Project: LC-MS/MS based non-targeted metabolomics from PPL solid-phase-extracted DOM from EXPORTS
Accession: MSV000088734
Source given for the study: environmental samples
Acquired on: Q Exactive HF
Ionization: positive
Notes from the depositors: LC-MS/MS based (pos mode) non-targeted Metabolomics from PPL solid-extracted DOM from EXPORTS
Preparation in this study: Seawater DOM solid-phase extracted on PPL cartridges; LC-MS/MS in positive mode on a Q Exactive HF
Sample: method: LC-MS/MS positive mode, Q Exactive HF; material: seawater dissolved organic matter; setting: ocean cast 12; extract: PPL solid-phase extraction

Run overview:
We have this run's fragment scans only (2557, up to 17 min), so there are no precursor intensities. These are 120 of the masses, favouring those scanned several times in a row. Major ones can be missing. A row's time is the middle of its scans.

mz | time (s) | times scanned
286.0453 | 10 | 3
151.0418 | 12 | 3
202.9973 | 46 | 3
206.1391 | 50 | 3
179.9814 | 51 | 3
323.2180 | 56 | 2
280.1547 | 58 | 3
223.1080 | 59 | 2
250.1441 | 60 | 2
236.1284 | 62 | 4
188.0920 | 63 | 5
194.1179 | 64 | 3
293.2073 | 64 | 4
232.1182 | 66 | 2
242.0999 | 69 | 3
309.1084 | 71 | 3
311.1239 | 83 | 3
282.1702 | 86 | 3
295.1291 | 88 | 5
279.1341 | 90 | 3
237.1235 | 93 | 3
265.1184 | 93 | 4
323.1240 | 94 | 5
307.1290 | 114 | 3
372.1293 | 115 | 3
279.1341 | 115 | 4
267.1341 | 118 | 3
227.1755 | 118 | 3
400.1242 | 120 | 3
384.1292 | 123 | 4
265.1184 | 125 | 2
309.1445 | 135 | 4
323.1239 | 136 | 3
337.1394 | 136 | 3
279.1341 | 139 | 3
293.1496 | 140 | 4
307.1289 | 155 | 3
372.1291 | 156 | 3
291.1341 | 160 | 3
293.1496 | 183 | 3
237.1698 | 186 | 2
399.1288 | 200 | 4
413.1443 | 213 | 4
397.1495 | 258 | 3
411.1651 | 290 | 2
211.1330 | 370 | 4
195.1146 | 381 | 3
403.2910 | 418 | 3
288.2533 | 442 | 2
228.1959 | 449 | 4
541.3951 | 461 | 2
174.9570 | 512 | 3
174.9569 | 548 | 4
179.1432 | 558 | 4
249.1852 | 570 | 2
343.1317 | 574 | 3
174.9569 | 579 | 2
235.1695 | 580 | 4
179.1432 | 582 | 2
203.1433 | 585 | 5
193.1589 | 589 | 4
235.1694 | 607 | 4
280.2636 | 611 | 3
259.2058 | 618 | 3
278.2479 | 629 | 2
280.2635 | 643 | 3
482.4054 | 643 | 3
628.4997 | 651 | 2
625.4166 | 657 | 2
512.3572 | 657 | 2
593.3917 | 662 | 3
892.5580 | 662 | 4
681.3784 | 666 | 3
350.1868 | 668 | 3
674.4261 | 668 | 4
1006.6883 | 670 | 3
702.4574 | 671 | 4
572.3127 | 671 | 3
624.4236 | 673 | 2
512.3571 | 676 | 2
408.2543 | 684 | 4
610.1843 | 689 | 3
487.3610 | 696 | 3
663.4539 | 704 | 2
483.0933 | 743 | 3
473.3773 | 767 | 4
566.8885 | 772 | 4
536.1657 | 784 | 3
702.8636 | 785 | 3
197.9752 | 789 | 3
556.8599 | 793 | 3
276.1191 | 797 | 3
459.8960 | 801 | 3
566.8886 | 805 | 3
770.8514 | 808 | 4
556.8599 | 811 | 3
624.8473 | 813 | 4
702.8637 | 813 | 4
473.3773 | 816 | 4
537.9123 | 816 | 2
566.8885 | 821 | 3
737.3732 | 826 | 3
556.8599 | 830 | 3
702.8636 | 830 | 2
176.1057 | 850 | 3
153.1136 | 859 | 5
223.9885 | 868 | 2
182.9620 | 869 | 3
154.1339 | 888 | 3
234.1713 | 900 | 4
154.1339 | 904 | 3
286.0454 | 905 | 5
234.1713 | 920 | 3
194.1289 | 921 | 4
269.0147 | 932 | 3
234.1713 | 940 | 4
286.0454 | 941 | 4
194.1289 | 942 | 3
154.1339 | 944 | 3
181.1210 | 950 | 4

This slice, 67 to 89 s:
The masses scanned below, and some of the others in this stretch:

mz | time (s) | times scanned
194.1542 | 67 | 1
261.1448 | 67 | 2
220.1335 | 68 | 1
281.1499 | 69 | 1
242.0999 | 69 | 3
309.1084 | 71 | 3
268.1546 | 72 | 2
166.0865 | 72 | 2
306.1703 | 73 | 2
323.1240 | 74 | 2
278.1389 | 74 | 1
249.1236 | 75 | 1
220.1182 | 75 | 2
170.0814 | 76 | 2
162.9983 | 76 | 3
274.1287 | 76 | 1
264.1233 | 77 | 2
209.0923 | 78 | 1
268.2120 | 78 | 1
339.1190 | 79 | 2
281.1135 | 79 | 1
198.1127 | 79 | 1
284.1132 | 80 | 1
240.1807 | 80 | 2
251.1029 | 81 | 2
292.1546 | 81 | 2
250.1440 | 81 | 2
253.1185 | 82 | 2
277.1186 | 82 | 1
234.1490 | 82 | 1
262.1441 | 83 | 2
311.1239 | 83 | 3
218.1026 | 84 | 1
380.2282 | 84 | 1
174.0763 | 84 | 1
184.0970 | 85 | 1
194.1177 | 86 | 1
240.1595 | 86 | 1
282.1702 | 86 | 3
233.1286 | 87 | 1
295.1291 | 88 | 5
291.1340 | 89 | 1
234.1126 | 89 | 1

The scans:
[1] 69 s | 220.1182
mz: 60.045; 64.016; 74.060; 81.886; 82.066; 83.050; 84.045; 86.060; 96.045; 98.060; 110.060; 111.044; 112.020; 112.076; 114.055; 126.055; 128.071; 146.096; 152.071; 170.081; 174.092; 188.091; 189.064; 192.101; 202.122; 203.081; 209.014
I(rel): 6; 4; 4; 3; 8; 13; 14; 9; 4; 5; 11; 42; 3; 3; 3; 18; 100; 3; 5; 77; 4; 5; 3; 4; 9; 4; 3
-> C9H18NO5+; most likely C9H17NO5 as [M+H]+. No structure assigned. Confidence 0.96. Likely class: Organooxygen compounds.
Peak assignments: 60.045 C2H6NO+ | 82.066 C5H8N+ | 83.050 C5H7O+ | 84.045 C4H6NO+ | 86.060 C4H8NO+ | 96.045 C5H6NO+ | 98.060 C5H8NO+ | 110.060 C6H8NO+ | 111.044 C6H7O2+ | 126.055 C6H8NO2+ | 128.071 C6H10NO2+ (loss of C3H8O3) | 152.071 C8H10NO2+ | 170.081 C8H12NO3+

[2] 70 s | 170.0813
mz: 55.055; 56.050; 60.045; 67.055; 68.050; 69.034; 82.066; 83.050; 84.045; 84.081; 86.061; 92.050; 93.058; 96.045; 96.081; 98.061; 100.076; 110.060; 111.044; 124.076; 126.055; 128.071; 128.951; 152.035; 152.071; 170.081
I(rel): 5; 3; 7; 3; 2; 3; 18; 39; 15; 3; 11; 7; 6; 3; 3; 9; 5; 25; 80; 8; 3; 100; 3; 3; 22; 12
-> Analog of 2-Acetamidophenol (CC(=O)Nc1ccccc1O); mass difference +18.0106, +H2O. (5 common, 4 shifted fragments) That gives C8H12NO3+. Suggests water added: a hydrated form, or a less dehydrated ion of the same compound. The scaffold is a hypothesis.
Peak assignments: 67.055 C5H7+ | 82.066 C5H8N+ (loss of C3H4O3) | 83.050 C5H7O+ (loss of C3H5NO2) | 92.050 C6H6N+ (loss of C2H6O3) | 98.061 C5H8NO+ (loss of C3H4O2) | 100.076 C5H10NO+ (loss of C3H2O2) | 110.060 C6H8NO+ (loss of C2H4O2) | 111.044 C6H7O2+ (loss of C2H5NO) | 128.071 C6H10NO2+ (loss of C2H2O) | 152.071 C8H10NO2+ (loss of H2O) | 170.081 C8H12NO3+ (precursor)

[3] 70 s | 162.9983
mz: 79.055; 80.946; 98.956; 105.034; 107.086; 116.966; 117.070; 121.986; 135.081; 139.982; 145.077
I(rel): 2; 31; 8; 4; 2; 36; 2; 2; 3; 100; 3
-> Likely inorganic or metal-containing ion. Confidence 0.80.

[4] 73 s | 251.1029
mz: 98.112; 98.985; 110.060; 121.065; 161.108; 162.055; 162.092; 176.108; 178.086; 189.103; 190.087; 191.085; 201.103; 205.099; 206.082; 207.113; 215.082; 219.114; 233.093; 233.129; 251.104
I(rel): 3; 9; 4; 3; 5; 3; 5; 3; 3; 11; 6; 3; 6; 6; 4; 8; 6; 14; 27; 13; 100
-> The ion is C12H15N2O4+. Confidence 1.00.
Peak assignments: 110.060 C6H8NO+ | 121.065 C8H9O+ | 161.108 C10H13N2+ (loss of C2H2O4) | 162.055 C9H8NO2+ (loss of C3H7NO2) | 162.092 C10H12NO+ (loss of C2H3NO3) | 176.108 C11H14NO+ (loss of CHNO3) | 189.103 C11H13N2O+ (loss of CH2O3) | 190.087 C11H12NO2+ (loss of CH3NO2) | 206.082 C11H12NO3+ (loss of CH3NO) | 207.113 C11H15N2O2+ (loss of CO2) | 215.082 C12H11N2O2+ (loss of 2 H2O) | 233.093 C12H13N2O3+ (loss of H2O) | 251.104 C12H15N2O4+ (precursor)

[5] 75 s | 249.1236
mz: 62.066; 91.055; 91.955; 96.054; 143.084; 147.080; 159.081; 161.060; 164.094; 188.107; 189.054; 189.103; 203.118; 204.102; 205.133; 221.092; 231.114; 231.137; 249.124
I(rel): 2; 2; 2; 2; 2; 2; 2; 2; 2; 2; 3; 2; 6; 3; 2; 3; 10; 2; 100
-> The ion is C13H17N2O3+. Confidence 0.94.
Peak assignments: 91.055 C7H7+ | 147.080 C10H11O+ | 159.081 C11H11O+ (loss of C2H6N2O2) | 161.060 C10H9O2+ (loss of C3H8N2O) | 188.107 C12H14NO+ (loss of CH3NO2) | 189.103 C11H13N2O+ (loss of C2H4O2) | 203.118 C12H15N2O+ (loss of CH2O2) | 204.102 C12H14NO2+ (loss of CH3NO) | 221.092 C11H13N2O3+ (loss of C2H4) | 231.114 C13H15N2O2+ (loss of H2O) | 249.124 C13H17N2O3+ (precursor)

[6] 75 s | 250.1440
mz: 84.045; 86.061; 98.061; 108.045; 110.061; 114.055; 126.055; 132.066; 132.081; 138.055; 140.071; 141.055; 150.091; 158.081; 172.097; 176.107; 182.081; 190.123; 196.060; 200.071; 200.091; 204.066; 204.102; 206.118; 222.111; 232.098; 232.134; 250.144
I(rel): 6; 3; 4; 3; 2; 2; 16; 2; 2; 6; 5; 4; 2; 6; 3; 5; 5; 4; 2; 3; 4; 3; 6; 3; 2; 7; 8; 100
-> The ion is C14H20NO3+. Confidence 1.00.
Peak assignments: 84.045 C4H6NO+ | 86.061 C4H8NO+ | 98.061 C5H8NO+ | 108.045 C6H6NO+ | 110.061 C6H8NO+ | 114.055 C5H8NO2+ | 126.055 C6H8NO2+ | 132.066 C5H10NO3+ | 132.081 C9H10N+ | 138.055 C7H8NO2+ | 140.071 C7H10NO2+ | 141.055 C7H9O3+ | 150.091 C9H12NO+ | 158.081 C7H12NO3+ (loss of C7H8) | 172.097 C8H14NO3+ (loss of C6H6) | 176.107 C11H14NO+ (loss of C3H6O2) | 182.081 C9H12NO3+ (loss of C5H8) | 190.123 C12H16NO+ (loss of C2H4O2) | 204.102 C12H14NO2+ (loss of C2H6O) | 206.118 C12H16NO2+ (loss of C2H4O) | 232.134 C14H18NO2+ (loss of H2O) | 250.144 C14H20NO3+ (precursor)

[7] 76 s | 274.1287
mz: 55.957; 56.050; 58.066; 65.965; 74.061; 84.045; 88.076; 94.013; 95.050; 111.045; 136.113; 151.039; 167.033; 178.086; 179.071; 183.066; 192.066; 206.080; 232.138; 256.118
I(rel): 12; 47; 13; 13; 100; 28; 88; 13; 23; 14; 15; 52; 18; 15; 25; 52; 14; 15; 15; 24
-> C12H20NO6+; most likely C12H19NO6 as [M+H]+. No structure assigned. Confidence 0.82.
Peak assignments: 56.050 C3H6N+ | 58.066 C3H8N+ | 74.061 C3H8NO+ | 84.045 C4H6NO+ | 88.076 C4H10NO+ | 94.013 CH4NO4+ | 95.050 C6H7O+ | 111.045 C6H7O2+ | 136.113 C9H14N+ | 179.071 C10H11O3+ | 183.066 C9H11O4+ (loss of C3H9NO2) | 192.066 C10H10NO3+ | 256.118 C12H18NO5+ (loss of H2O)

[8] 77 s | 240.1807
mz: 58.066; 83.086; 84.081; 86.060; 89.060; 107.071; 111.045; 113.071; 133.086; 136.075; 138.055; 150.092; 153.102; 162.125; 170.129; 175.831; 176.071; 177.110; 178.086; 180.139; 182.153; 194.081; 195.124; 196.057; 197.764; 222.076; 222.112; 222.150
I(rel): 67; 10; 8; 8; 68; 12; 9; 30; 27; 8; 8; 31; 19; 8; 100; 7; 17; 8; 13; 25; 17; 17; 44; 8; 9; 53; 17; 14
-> Best ion formula, uncertain: C10H26NO5+. The call may need more than this one scan.

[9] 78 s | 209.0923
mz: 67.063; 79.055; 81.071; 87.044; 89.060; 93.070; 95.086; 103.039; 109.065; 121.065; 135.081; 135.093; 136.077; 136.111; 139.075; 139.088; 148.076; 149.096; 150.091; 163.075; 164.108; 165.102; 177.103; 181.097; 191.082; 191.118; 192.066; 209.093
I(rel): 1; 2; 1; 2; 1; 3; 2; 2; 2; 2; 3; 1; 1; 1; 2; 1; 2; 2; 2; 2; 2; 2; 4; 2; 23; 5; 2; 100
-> The ion is C10H13N2O3+. Confidence 1.00.
Ranked candidates for C10H12N2O3 [M+H]+: Allobarbital, C=CCC1(CC=C)C(=O)NC(=O)NC1=O 36% | other 64%
Peak assignments: 79.055 C6H7+ | 87.044 C4H7O2+ | 89.060 C4H9O2+ | 93.070 C7H9+ | 95.086 C7H11+ | 103.039 C4H7O3+ | 109.065 C7H9O+ | 121.065 C8H9O+ (loss of C2H4N2O2) | 135.081 C9H11O+ (loss of CH2N2O2) | 135.093 C8H11N2+ (loss of C2H2O3) | 136.077 C8H10NO+ (loss of C2H3NO2) | 139.088 C7H11N2O+ (loss of C3H2O2) | 148.076 C9H10NO+ (loss of CH3NO2) | 150.091 C9H12NO+ (loss of CHNO2) | 181.097 C9H13N2O2+ (loss of CO) | 191.082 C10H11N2O2+ (loss of H2O) | 192.066 C10H10NO3+ (loss of NH3) | 209.093 C10H13N2O3+ (precursor)

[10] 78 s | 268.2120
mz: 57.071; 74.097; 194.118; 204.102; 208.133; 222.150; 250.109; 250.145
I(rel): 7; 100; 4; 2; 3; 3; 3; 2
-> Best ion formula, uncertain: C12H30NO5+. The call may need more than this one scan. Confidence 0.78.
Peak assignments: 57.071 C4H9+

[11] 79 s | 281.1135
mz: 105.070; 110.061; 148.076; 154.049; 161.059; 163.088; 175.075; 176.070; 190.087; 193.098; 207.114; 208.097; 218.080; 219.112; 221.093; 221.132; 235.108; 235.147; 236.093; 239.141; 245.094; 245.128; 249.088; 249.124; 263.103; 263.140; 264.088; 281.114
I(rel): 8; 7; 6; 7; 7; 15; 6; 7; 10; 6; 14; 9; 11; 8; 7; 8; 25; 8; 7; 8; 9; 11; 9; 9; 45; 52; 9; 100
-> Best ion formula, uncertain: C13H17N2O5+. Confidence 0.81.
Peak assignments: 105.070 C8H9+ | 110.061 C6H8NO+ | 148.076 C9H10NO+ | 163.088 C9H11N2O+ | 175.075 C11H11O2+ | 176.070 C10H10NO2+ | 190.087 C11H12NO2+ (loss of C2H5NO3) | 193.098 C10H13N2O2+ (loss of C3H4O3) | 207.114 C11H15N2O2+ (loss of C2H2O3) | 208.097 C11H14NO3+ (loss of C2H3NO2) | 221.093 C11H13N2O3+ (loss of C2H4O2) | 235.108 C12H15N2O3+ (loss of CH2O2) | 236.093 C12H14NO4+ (loss of CH3NO) | 249.088 C12H13N2O4+ (loss of CH4O) | 263.103 C13H15N2O4+ (loss of H2O) | 264.088 C13H14NO5+ (loss of NH3) | 281.114 C13H17N2O5+ (precursor)

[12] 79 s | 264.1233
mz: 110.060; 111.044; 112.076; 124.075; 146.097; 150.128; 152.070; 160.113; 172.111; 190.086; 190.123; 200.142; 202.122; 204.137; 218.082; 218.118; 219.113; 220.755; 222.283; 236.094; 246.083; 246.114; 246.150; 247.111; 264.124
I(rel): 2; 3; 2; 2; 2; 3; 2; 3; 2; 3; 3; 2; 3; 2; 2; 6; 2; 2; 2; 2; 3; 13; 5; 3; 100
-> C14H18NO4+; most likely C14H17NO4 as [M+H]+. No structure assigned. Confidence 0.75.
Peak assignments: 110.060 C6H8NO+ | 111.044 C6H7O2+ | 112.076 C6H10NO+ | 124.075 C7H10NO+ | 146.097 C10H12N+ | 150.128 C10H16N+ | 160.113 C11H14N+ | 190.086 C11H12NO2+ (loss of C3H6O2) | 190.123 C12H16NO+ (loss of C2H2O3) | 202.122 C13H16NO+ (loss of CH2O3) | 218.082 C12H12NO3+ (loss of C2H6O) | 218.118 C13H16NO2+ (loss of CH2O2) | 246.114 C14H16NO3+ (loss of H2O) | 264.124 C14H18NO4+ (precursor)

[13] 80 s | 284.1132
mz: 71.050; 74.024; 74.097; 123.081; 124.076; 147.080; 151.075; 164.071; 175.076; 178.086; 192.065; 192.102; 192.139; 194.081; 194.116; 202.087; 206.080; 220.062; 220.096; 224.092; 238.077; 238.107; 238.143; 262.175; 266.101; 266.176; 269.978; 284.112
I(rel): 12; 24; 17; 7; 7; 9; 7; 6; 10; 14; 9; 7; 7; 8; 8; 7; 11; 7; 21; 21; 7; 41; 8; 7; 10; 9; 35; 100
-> Mass differences fit CH2O2 to 238.107, C2H4O2 to 224.092. Fragments with one fitting formula: 124.076 C7H10NO+, 123.081 C8H11O+, 74.097 C4H12N+, 74.024 C2H4NO2+, 71.050 C4H7O+.

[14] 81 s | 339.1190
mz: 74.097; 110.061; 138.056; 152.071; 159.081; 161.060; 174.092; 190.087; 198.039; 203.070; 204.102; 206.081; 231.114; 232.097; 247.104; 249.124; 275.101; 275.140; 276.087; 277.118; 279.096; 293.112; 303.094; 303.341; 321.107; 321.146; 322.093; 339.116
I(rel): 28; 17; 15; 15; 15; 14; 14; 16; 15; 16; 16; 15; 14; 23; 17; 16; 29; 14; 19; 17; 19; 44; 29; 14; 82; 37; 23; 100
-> Mass differences fit NH3 to 322.093. Fragments with one fitting formula: 152.071 C8H10NO2+, 138.056 C7H8NO2+, 74.097 C4H12N+.

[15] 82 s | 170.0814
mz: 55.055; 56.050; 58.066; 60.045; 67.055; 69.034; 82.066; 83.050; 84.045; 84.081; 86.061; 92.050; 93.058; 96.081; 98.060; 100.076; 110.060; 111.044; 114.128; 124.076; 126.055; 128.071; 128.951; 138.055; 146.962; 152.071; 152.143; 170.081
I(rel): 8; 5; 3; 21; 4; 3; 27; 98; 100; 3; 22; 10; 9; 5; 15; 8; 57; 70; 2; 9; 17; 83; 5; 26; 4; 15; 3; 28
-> The ion is C8H12NO3+. May be an in-source fragment. Confidence 1.00.
Peak assignments: 55.055 C4H7+ | 56.050 C3H6N+ | 60.045 C2H6NO+ | 67.055 C5H7+ | 82.066 C5H8N+ (loss of C3H4O3) | 83.050 C5H7O+ (loss of C3H5NO2) | 84.045 C4H6NO+ (loss of C4H6O2) | 86.061 C4H8NO+ (loss of C4H4O2) | 92.050 C6H6N+ (loss of C2H6O3) | 96.081 C6H10N+ (loss of C2H2O3) | 98.060 C5H8NO+ (loss of C3H4O2) | 100.076 C5H10NO+ (loss of C3H2O2) | 110.060 C6H8NO+ (loss of C2H4O2) | 111.044 C6H7O2+ (loss of C2H5NO) | 124.076 C7H10NO+ (loss of CH2O2) | 126.055 C6H8NO2+ (loss of C2H4O) | 128.071 C6H10NO2+ (loss of C2H2O) | 138.055 C7H8NO2+ (loss of CH4O) | 152.071 C8H10NO2+ (loss of H2O) | 170.081 C8H12NO3+ (precursor)

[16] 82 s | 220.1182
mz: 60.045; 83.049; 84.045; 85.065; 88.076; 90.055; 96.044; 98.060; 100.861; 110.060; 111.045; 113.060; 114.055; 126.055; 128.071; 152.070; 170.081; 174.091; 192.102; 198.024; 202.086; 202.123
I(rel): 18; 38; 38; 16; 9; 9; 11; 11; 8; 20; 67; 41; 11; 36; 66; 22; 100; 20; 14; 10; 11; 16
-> C9H18NO5+; most likely C9H17NO5 as [M+H]+. No structure assigned. Confidence 0.97. Likely class: Organooxygen compounds.
Peak assignments: 60.045 C2H6NO+ | 83.049 C5H7O+ | 84.045 C4H6NO+ | 85.065 C5H9O+ | 88.076 C4H10NO+ | 90.055 C3H8NO2+ | 96.044 C5H6NO+ | 98.060 C5H8NO+ | 110.060 C6H8NO+ | 111.045 C6H7O2+ | 113.060 C6H9O2+ | 114.055 C5H8NO2+ | 126.055 C6H8NO2+ | 128.071 C6H10NO2+ (loss of C3H8O3) | 170.081 C8H12NO3+

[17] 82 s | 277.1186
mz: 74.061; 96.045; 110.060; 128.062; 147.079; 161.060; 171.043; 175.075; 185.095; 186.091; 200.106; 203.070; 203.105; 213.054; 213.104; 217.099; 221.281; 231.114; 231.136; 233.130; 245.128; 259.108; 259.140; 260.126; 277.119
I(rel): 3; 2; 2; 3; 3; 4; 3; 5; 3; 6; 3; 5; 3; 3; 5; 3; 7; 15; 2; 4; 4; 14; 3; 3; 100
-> C14H17N2O4+; most likely C14H16N2O4 as [M+H]+. No structure assigned. Confidence 0.72.
Peak assignments: 74.061 C3H8NO+ | 96.045 C5H6NO+ | 110.060 C6H8NO+ | 128.062 C10H8+• | 161.060 C10H9O2+ | 175.075 C11H11O2+ | 186.091 C12H12NO+ (loss of C2H5NO3) | 203.070 C12H11O3+ (loss of C2H6N2O) | 213.104 C13H13N2O+ (loss of CH2O2 + H2O) | 217.099 C12H13N2O2+ (loss of C2H4O2) | 231.114 C13H15N2O2+ (loss of CH2O2) | 233.130 C13H17N2O2+ (loss of CO2) | 259.108 C14H15N2O3+ (loss of H2O) | 277.119 C14H17N2O4+ (precursor)

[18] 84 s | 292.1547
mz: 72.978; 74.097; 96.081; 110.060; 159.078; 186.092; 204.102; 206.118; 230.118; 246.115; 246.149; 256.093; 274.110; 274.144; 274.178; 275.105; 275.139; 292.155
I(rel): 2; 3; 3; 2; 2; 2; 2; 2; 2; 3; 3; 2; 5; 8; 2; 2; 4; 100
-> Best ion formula, uncertain: C16H22NO4+. Confidence 0.81.
Ranked candidates for C16H21NO4 [M+H]+: CC1(C(=O)O)CCC(C(=O)Nc2ccccc2O)C1(C)C 26% | other 74%
Peak assignments: 74.097 C4H12N+ | 96.081 C6H10N+ | 110.060 C6H8NO+ | 186.092 C12H12NO+ | 204.102 C12H14NO2+ (loss of C4H8O2) | 206.118 C12H16NO2+ (loss of C4H6O2) | 230.118 C14H16NO2+ (loss of C2H6O2) | 246.149 C15H20NO2+ (loss of CH2O2) | 274.144 C16H20NO3+ (loss of H2O) | 292.155 C16H22NO4+ (precursor)

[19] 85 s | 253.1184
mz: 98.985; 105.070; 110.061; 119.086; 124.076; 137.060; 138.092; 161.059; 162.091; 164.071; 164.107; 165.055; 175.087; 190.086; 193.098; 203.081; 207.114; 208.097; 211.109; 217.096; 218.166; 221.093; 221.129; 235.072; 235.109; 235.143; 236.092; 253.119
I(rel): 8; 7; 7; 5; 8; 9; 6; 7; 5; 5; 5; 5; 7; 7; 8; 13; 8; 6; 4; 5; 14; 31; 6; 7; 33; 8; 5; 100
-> C12H17N2O4+; most likely C12H16N2O4 as [M+H]+. No structure assigned. Confidence 0.77.
Peak assignments: 105.070 C8H9+ | 110.061 C6H8NO+ | 119.086 C9H11+ | 124.076 C7H10NO+ | 137.060 C8H9O2+ | 138.092 C8H12NO+ | 161.059 C10H9O2+ (loss of C2H8N2O2) | 162.091 C10H12NO+ (loss of C2H5NO3) | 164.071 C9H10NO2+ (loss of C3H7NO2) | 164.107 C10H14NO+ (loss of C2H3NO3) | 165.055 C9H9O3+ (loss of C3H8N2O) | 175.087 C10H11N2O+ (loss of C2H6O3) | 190.086 C11H12NO2+ (loss of CH5NO2) | 193.098 C10H13N2O2+ (loss of C2H4O2) | 207.114 C11H15N2O2+ (loss of CH2O2) | 208.097 C11H14NO3+ (loss of CH3NO) | 211.109 C10H15N2O3+ (loss of C2H2O) | 221.093 C11H13N2O3+ (loss of CH4O) | 235.109 C12H15N2O3+ (loss of H2O) | 236.092 C12H14NO4+ (loss of NH3) | 253.119 C12H17N2O4+ (precursor)

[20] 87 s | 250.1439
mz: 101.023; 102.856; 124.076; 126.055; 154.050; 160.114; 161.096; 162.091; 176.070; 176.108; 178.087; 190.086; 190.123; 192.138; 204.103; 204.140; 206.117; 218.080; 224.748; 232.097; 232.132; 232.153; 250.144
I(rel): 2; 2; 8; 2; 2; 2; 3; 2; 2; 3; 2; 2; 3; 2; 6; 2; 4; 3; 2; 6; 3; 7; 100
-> The ion is C14H20NO3+. Confidence 0.98.
Peak assignments: 124.076 C7H10NO+ | 126.055 C6H8NO2+ | 154.050 C7H8NO3+ (loss of C7H12) | 161.096 C11H13O+ (loss of C3H7NO2) | 162.091 C10H12NO+ (loss of C4H8O2) | 176.070 C10H10NO2+ (loss of C4H10O) | 176.108 C11H14NO+ (loss of C3H6O2) | 178.087 C10H12NO2+ (loss of C4H8O) | 190.123 C12H16NO+ (loss of C2H4O2) | 204.103 C12H14NO2+ (loss of C2H6O) | 204.140 C13H18NO+ (loss of CH2O2) | 206.117 C12H16NO2+ (loss of C2H4O) | 250.144 C14H20NO3+ (precursor)

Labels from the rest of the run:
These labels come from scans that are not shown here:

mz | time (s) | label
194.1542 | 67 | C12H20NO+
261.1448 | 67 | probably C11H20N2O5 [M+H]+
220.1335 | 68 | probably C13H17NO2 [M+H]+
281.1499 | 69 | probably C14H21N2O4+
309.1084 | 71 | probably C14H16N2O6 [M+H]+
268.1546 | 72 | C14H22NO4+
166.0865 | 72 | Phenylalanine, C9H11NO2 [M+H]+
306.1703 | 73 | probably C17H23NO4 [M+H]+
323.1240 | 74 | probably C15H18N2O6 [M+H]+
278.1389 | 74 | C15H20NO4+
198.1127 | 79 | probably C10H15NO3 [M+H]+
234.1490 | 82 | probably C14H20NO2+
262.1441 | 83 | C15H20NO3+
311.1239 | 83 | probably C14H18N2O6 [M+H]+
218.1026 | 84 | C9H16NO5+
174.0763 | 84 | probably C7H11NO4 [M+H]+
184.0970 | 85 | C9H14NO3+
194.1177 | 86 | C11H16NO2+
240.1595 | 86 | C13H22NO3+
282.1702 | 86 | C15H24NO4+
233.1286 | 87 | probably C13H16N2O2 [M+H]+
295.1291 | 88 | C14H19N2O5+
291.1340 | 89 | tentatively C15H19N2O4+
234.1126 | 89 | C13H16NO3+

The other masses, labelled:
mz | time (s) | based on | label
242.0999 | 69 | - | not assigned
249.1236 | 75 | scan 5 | C13H17N2O3+
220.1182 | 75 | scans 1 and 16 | probably C9H17NO5 [M+H]+
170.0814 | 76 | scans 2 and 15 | C8H12NO3+
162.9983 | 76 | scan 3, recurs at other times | probably an inorganic or metal-containing ion (perhaps background, or a peak's tail)
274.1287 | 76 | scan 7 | probably C12H19NO6 [M+H]+
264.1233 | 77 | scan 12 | probably C14H17NO4 [M+H]+
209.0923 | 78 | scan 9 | C10H13N2O3+
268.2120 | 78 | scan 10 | tentatively C12H30NO5+
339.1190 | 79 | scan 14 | not assigned
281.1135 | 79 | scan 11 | tentatively C13H17N2O5+
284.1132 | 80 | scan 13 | not assigned
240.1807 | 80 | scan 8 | tentatively C10H26NO5+, in a PEG-type series, so probably a contaminant
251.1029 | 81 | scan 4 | C12H15N2O4+
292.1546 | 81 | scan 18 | tentatively C16H22NO4+
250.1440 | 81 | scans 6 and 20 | C14H20NO3+
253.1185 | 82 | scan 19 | probably C12H16N2O4 [M+H]+
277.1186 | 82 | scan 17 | probably C14H16N2O4 [M+H]+
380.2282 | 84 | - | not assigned